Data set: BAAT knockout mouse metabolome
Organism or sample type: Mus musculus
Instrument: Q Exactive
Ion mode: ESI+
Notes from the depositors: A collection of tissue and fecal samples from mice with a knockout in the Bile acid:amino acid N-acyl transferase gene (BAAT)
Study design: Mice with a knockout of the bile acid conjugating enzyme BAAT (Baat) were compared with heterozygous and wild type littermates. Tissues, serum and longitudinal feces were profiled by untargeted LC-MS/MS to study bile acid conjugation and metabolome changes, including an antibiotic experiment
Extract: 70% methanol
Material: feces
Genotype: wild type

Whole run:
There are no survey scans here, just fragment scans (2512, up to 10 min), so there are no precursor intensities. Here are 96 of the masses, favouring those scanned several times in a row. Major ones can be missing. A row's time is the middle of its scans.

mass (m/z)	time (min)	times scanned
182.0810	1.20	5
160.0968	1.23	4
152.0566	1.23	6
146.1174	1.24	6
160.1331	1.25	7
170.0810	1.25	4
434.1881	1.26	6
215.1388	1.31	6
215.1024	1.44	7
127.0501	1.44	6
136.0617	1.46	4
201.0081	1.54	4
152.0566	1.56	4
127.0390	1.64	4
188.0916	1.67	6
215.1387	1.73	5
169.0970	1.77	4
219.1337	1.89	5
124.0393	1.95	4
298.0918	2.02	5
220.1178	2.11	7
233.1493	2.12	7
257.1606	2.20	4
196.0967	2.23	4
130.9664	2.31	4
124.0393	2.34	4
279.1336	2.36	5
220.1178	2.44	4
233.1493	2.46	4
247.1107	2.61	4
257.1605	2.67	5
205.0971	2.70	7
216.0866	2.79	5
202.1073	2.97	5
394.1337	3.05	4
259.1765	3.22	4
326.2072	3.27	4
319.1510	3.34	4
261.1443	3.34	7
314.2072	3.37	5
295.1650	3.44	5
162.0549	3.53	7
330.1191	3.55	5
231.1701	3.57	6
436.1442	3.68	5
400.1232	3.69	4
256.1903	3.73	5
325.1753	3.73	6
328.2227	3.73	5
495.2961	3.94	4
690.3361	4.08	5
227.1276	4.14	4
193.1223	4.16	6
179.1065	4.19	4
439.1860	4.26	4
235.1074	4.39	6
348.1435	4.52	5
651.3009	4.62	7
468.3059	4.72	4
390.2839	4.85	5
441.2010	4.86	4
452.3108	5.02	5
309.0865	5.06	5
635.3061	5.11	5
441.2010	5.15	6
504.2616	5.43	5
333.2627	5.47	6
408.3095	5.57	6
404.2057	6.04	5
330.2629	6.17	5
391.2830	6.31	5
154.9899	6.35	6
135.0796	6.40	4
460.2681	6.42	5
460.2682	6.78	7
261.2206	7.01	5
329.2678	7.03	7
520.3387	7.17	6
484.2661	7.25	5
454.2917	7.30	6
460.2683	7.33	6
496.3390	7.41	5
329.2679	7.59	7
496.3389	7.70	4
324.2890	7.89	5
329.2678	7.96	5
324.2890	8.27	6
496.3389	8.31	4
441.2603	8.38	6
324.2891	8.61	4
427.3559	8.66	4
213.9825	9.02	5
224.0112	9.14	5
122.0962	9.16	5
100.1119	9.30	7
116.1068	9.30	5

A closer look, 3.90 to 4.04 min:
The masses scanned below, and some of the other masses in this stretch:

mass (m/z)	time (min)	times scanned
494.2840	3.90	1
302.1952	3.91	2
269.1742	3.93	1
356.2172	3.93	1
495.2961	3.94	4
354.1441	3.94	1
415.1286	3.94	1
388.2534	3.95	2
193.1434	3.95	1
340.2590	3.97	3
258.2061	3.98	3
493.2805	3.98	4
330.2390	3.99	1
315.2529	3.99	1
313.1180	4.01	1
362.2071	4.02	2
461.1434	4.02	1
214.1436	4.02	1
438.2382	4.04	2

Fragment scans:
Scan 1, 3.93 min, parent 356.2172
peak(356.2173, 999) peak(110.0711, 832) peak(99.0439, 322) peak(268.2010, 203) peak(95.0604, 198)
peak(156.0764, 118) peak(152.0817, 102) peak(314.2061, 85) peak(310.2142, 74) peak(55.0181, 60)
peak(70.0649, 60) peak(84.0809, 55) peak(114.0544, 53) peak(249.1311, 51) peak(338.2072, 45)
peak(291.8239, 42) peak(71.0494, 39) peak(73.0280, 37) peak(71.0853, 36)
[M+H]+ of C17H29N3O5; best candidate, uncertain: N(alpha)-acetyl-N(tele)-(1,4-dihydroxynonan-3-yl)-histidine, CCCCCC(O)C(CCO)n1cnc(CC(NC(C)=O)C(=O)O)c1. Likely class: Carboxylic acids and derivatives.
Peak formulas, by exact mass: m/z 356.2173 precursor; m/z 338.2072 C17H28N3O4+ (loss of H2O); m/z 314.2061 C15H28N3O4+ (loss of C2H2O); m/z 268.2010 C14H26N3O2+ (loss of C3H4O3); m/z 156.0764 C6H10N3O2+; m/z 152.0817 C7H10N3O+; m/z 114.0544 C5H8NO2+; m/z 110.0711 C5H8N3+; m/z 99.0439 C5H7O2+; m/z 95.0604 C5H7N2+; m/z 84.0809 C5H10N+; m/z 73.0280 C3H5O2+; m/z 71.0853 C5H11+; m/z 71.0494 C4H7O+; m/z 70.0649 C4H8N+; m/z 55.0181 C3H3O+
Possible structures for C17H29N3O5 [M+H]+ (probability): N(alpha)-acetyl-N(tele)-(1,4-dihydroxynonan-3-yl)-histidine, CCCCCC(O)C(CCO)n1cnc(CC(NC(C)=O)C(=O)O)c1: 0.65; something else: 0.35

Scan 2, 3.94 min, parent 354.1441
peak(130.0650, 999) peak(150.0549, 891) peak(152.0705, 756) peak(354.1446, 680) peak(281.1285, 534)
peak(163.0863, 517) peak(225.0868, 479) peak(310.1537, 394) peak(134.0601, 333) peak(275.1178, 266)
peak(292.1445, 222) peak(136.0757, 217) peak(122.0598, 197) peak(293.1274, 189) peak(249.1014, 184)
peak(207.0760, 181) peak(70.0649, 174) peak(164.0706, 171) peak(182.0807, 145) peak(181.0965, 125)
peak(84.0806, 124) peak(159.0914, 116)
Likely formula C19H19N3O4 ([M+H]+, ion C19H20N3O4+).
Peak formulas, by exact mass: m/z 354.1446 precursor; m/z 310.1537 C18H20N3O2+ (loss of CO2); m/z 293.1274 C18H17N2O2+ (loss of CH3NO2); m/z 292.1445 C18H18N3O+ (loss of CH2O3); m/z 281.1285 C17H17N2O2+ (loss of C2H3NO2); m/z 275.1178 C18H15N2O+ (loss of CH5NO3); m/z 249.1014 C16H13N2O+; m/z 225.0868 C10H13N2O4+; m/z 207.0760 C10H11N2O3+; m/z 182.0807 C9H12NO3+; m/z 181.0965 C9H13N2O2+; m/z 164.0706 C9H10NO2+; m/z 163.0863 C9H11N2O+; m/z 159.0914 C10H11N2+; m/z 152.0705 C8H10NO2+; m/z 150.0549 C8H8NO2+; m/z 136.0757 C8H10NO+; m/z 134.0601 C8H8NO+; m/z 130.0650 C9H8N+; m/z 122.0598 C7H8NO+; m/z 84.0806 C5H10N+; m/z 70.0649 C4H8N+
Possible structures for C19H19N3O4 [M+H]+ (probability): Cc1ncc(CO)c(C2NC(C(=O)O)Cc3c2[nH]c2ccccc32)c1O: 0.46; Cc1ncc(CO)c(C=NC(Cc2c[nH]c3ccccc23)C(=O)O)c1O: 0.09; O=C(O)C1=CC(=CC=NC(Cc2c[nH]c3ccccc23)C(=O)O)CCN1: 0.03; something else: 0.42

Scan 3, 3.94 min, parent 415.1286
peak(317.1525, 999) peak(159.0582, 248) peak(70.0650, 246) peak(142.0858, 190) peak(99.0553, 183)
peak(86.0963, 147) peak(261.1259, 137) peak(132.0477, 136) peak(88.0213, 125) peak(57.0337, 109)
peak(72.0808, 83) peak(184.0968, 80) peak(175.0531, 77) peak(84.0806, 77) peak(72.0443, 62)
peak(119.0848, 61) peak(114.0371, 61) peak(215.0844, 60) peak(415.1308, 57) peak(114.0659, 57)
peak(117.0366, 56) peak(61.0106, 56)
[M+H]+ of C14H27N2O8PS, probably CCC(=O)SCCNC(=O)CCNC(=O)C(O)C(C)(C)COP(=O)(O)O.
Peak formulas, by exact mass: m/z 415.1308 precursor; m/z 317.1525 C14H25N2O4S+ (piece *CC(C)(C)C(O)C(=O)NCCC(=O)NCCSC(=O)CC); m/z 261.1259 C11H21N2O3S+; m/z 215.0844 C9H15N2O2S+; m/z 184.0968 C9H14NO3+; m/z 159.0582 C6H11N2OS+; m/z 142.0858 C7H12NO2+; m/z 132.0477 C5H10NOS+ (piece *NCCSC(=O)CC); m/z 119.0848 C9H11+; m/z 117.0366 C5H9OS+ (piece *CCSC(=O)CC); m/z 114.0371 C5H8NS+; m/z 99.0553 C4H7N2O+; m/z 88.0213 C3H6NS+; m/z 86.0963 C5H12N+; m/z 84.0806 C5H10N+; m/z 72.0808 C4H10N+; m/z 72.0443 C3H6NO+; m/z 70.0650 C4H8N+; m/z 61.0106 C2H5S+; m/z 57.0337 C3H5O+
Possible structures for C14H27N2O8PS [M+H]+ (probability): CCC(=O)SCCNC(=O)CCNC(=O)C(O)C(C)(C)COP(=O)(O)O: 0.76; something else: 0.24

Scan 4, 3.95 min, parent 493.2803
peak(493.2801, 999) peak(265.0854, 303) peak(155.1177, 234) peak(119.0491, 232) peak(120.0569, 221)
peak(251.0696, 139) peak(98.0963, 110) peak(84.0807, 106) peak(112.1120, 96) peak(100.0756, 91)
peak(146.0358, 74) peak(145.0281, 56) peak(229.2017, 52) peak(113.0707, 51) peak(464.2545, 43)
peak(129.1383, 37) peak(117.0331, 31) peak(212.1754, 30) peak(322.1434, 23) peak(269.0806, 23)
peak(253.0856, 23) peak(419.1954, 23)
Likely formula C28H36N4O4 ([M+H]+, ion C28H37N4O4+).
Peak formulas, by exact mass: m/z 493.2801 precursor; m/z 464.2545 C27H34N3O4+ (loss of CH3N); m/z 419.1954 C25H27N2O4+ (loss of C3H10N2); m/z 322.1434 C20H20NO3+; m/z 269.0806 C16H13O4+; m/z 265.0854 C17H13O3+; m/z 253.0856 C16H13O3+; m/z 251.0696 C16H11O3+; m/z 229.2017 C11H25N4O+; m/z 212.1754 C11H22N3O+; m/z 155.1177 C8H15N2O+; m/z 146.0358 C9H6O2+•; m/z 145.0281 C9H5O2+; m/z 129.1383 C7H17N2+; m/z 120.0569 C8H8O+•; m/z 119.0491 C8H7O+; m/z 117.0331 C8H5O+; m/z 113.0707 C5H9N2O+; m/z 112.1120 C7H14N+; m/z 100.0756 C5H10NO+; m/z 98.0963 C6H12N+; m/z 84.0807 C5H10N+
Possible structures for C28H36N4O4 [M+H]+ (probability): O=C1C2c3cc(ccc3OC2c2ccc(O)cc2)C2CC(O)=NCCCN1CCCCNCCCN2: 0.24; O=C1CC2NCCCNCCCCN(CCCN1)C(=O)C=Cc1ccc(O)c(c1)Oc1ccc2cc1: 0.20; O=C1CC2NCCCNCCCCN(CCCN1)C(=O)C1c3c(cccc32)OC1c1ccc(O)cc1: 0.06; O=C1CC2NCCCCNCCCN(CCCN1)C(=O)C1c3cc2ccc3OC1c1ccc(O)cc1: 0.03; something else: 0.47

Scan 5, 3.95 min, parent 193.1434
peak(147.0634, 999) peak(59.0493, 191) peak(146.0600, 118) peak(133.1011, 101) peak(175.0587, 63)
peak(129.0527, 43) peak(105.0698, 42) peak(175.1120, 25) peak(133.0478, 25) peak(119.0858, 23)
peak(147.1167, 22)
Ion formula probably C9H21O4+. Much of the strong signal is not assigned to this ion.

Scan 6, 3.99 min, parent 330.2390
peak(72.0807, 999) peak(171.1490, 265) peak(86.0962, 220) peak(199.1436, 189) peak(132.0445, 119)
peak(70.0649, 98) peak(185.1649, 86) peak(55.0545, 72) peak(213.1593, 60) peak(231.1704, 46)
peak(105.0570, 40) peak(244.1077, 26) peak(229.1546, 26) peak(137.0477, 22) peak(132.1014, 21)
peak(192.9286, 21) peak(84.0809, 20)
Likely formula C16H31N3O4 ([M+H]+, ion C16H32N3O4+).
Peak formulas, by exact mass: m/z 231.1704 C11H23N2O3+ (loss of C5H9NO); m/z 213.1593 C11H21N2O2+; m/z 199.1436 C10H19N2O2+; m/z 185.1649 C10H21N2O+; m/z 171.1490 C9H19N2O+; m/z 132.0445 C8H6NO+; m/z 86.0962 C5H12N+; m/z 72.0807 C4H10N+; m/z 70.0649 C4H8N+; m/z 55.0545 C4H7+
Possible structures for C16H31N3O4 [M+H]+ (probability): Val-Val-Leu, CC(C)CC(NC(=O)C(NC(=O)C(N)C(C)C)C(C)C)C(=O)O: 0.29; Val-Val-Ile, CCC(C)C(NC(=O)C(NC(=O)C(N)C(C)C)C(C)C)C(=O)O: 0.18; something else: 0.53

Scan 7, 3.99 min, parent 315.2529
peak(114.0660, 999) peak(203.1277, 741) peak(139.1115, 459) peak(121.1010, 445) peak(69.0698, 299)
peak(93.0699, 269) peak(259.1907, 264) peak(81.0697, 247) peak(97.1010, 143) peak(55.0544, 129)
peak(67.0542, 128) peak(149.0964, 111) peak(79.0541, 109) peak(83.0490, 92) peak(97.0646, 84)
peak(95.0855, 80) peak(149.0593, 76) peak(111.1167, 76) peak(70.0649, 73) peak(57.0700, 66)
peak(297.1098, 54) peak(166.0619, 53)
[M+H]+ of C18H34O4, probably Dibutyl sebacate, CCCCOC(=O)CCCCCCCCC(=O)OCCCC. Likely class: Fatty Acyls.
Peak formulas, by exact mass: m/z 259.1907 C14H27O4+ (piece *OC(=O)CCCCCCCCC(=O)OCCCC); m/z 203.1277 C10H19O4+; m/z 149.0964 C10H13O+; m/z 139.1115 C9H15O+; m/z 121.1010 C9H13+; m/z 111.1167 C8H15+; m/z 97.1010 C7H13+; m/z 97.0646 C6H9O+; m/z 95.0855 C7H11+; m/z 93.0699 C7H9+; m/z 83.0490 C5H7O+; m/z 81.0697 C6H9+; m/z 79.0541 C6H7+; m/z 69.0698 C5H9+; m/z 67.0542 C5H7+; m/z 57.0700 C4H9+ (piece *CCCC); m/z 55.0544 C4H7+
Possible structures for C18H34O4 [M+H]+ (probability): Dibutyl sebacate, CCCCOC(=O)CCCCCCCCC(=O)OCCCC: 0.88; something else: 0.12

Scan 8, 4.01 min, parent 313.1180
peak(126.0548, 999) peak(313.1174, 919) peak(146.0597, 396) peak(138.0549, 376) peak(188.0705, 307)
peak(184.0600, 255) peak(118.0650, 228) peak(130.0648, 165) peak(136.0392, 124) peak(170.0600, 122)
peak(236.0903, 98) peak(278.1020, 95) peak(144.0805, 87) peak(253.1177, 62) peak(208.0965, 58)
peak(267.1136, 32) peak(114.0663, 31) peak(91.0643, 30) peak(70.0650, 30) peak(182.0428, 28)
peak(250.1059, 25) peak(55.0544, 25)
[M+H]+ of C17H16N2O4; best candidate, uncertain: Calipyridone C, Cc1cc(O)cc(=O)n1C(Cc1c[nH]c2ccccc12)C(=O)O.
Peak formulas, by exact mass: m/z 313.1174 precursor; m/z 208.0965 C11H14NO3+; m/z 188.0705 C11H10NO2+; m/z 184.0600 C8H10NO4+; m/z 170.0600 C11H8NO+; m/z 146.0597 C9H8NO+; m/z 144.0805 C10H10N+; m/z 138.0549 C7H8NO2+; m/z 136.0392 C7H6NO2+; m/z 130.0648 C9H8N+; m/z 126.0548 C6H8NO2+; m/z 118.0650 C8H8N+
Possible structures for C17H16N2O4 [M+H]+ (probability): Calipyridone C, Cc1cc(O)cc(=O)n1C(Cc1c[nH]c2ccccc12)C(=O)O: 0.52; something else: 0.48

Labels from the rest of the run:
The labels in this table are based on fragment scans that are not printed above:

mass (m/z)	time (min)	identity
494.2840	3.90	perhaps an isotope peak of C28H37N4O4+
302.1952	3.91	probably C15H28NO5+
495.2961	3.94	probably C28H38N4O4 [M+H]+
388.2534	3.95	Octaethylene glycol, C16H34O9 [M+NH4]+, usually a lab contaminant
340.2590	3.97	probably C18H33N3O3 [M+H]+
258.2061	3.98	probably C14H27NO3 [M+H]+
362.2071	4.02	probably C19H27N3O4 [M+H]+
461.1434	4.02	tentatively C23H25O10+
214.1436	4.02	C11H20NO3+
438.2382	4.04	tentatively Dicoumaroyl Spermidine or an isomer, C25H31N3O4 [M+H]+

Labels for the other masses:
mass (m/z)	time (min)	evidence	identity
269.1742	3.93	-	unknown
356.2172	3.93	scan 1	tentatively N(alpha)-acetyl-N(tele)-(1,4-dihydroxynonan-3-yl)-histidine, C17H29N3O5 [M+H]+
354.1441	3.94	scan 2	probably C19H19N3O4 [M+H]+
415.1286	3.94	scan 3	likely CCC(=O)SCCNC(=O)CCNC(=O)C(O)C(C)(C)COP(=O)(O)O, C14H27N2O8PS [M+H]+
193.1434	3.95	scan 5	tentatively C9H21O4+ (the spectrum may be mixed)
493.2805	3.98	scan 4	probably C28H36N4O4 [M+H]+
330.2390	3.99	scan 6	probably C16H31N3O4 [M+H]+
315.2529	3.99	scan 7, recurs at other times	likely Dibutyl sebacate, C18H34O4 [M+H]+, usually a lab contaminant (perhaps background, or a peak's tail)
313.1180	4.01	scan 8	tentatively Calipyridone C, C17H16N2O4 [M+H]+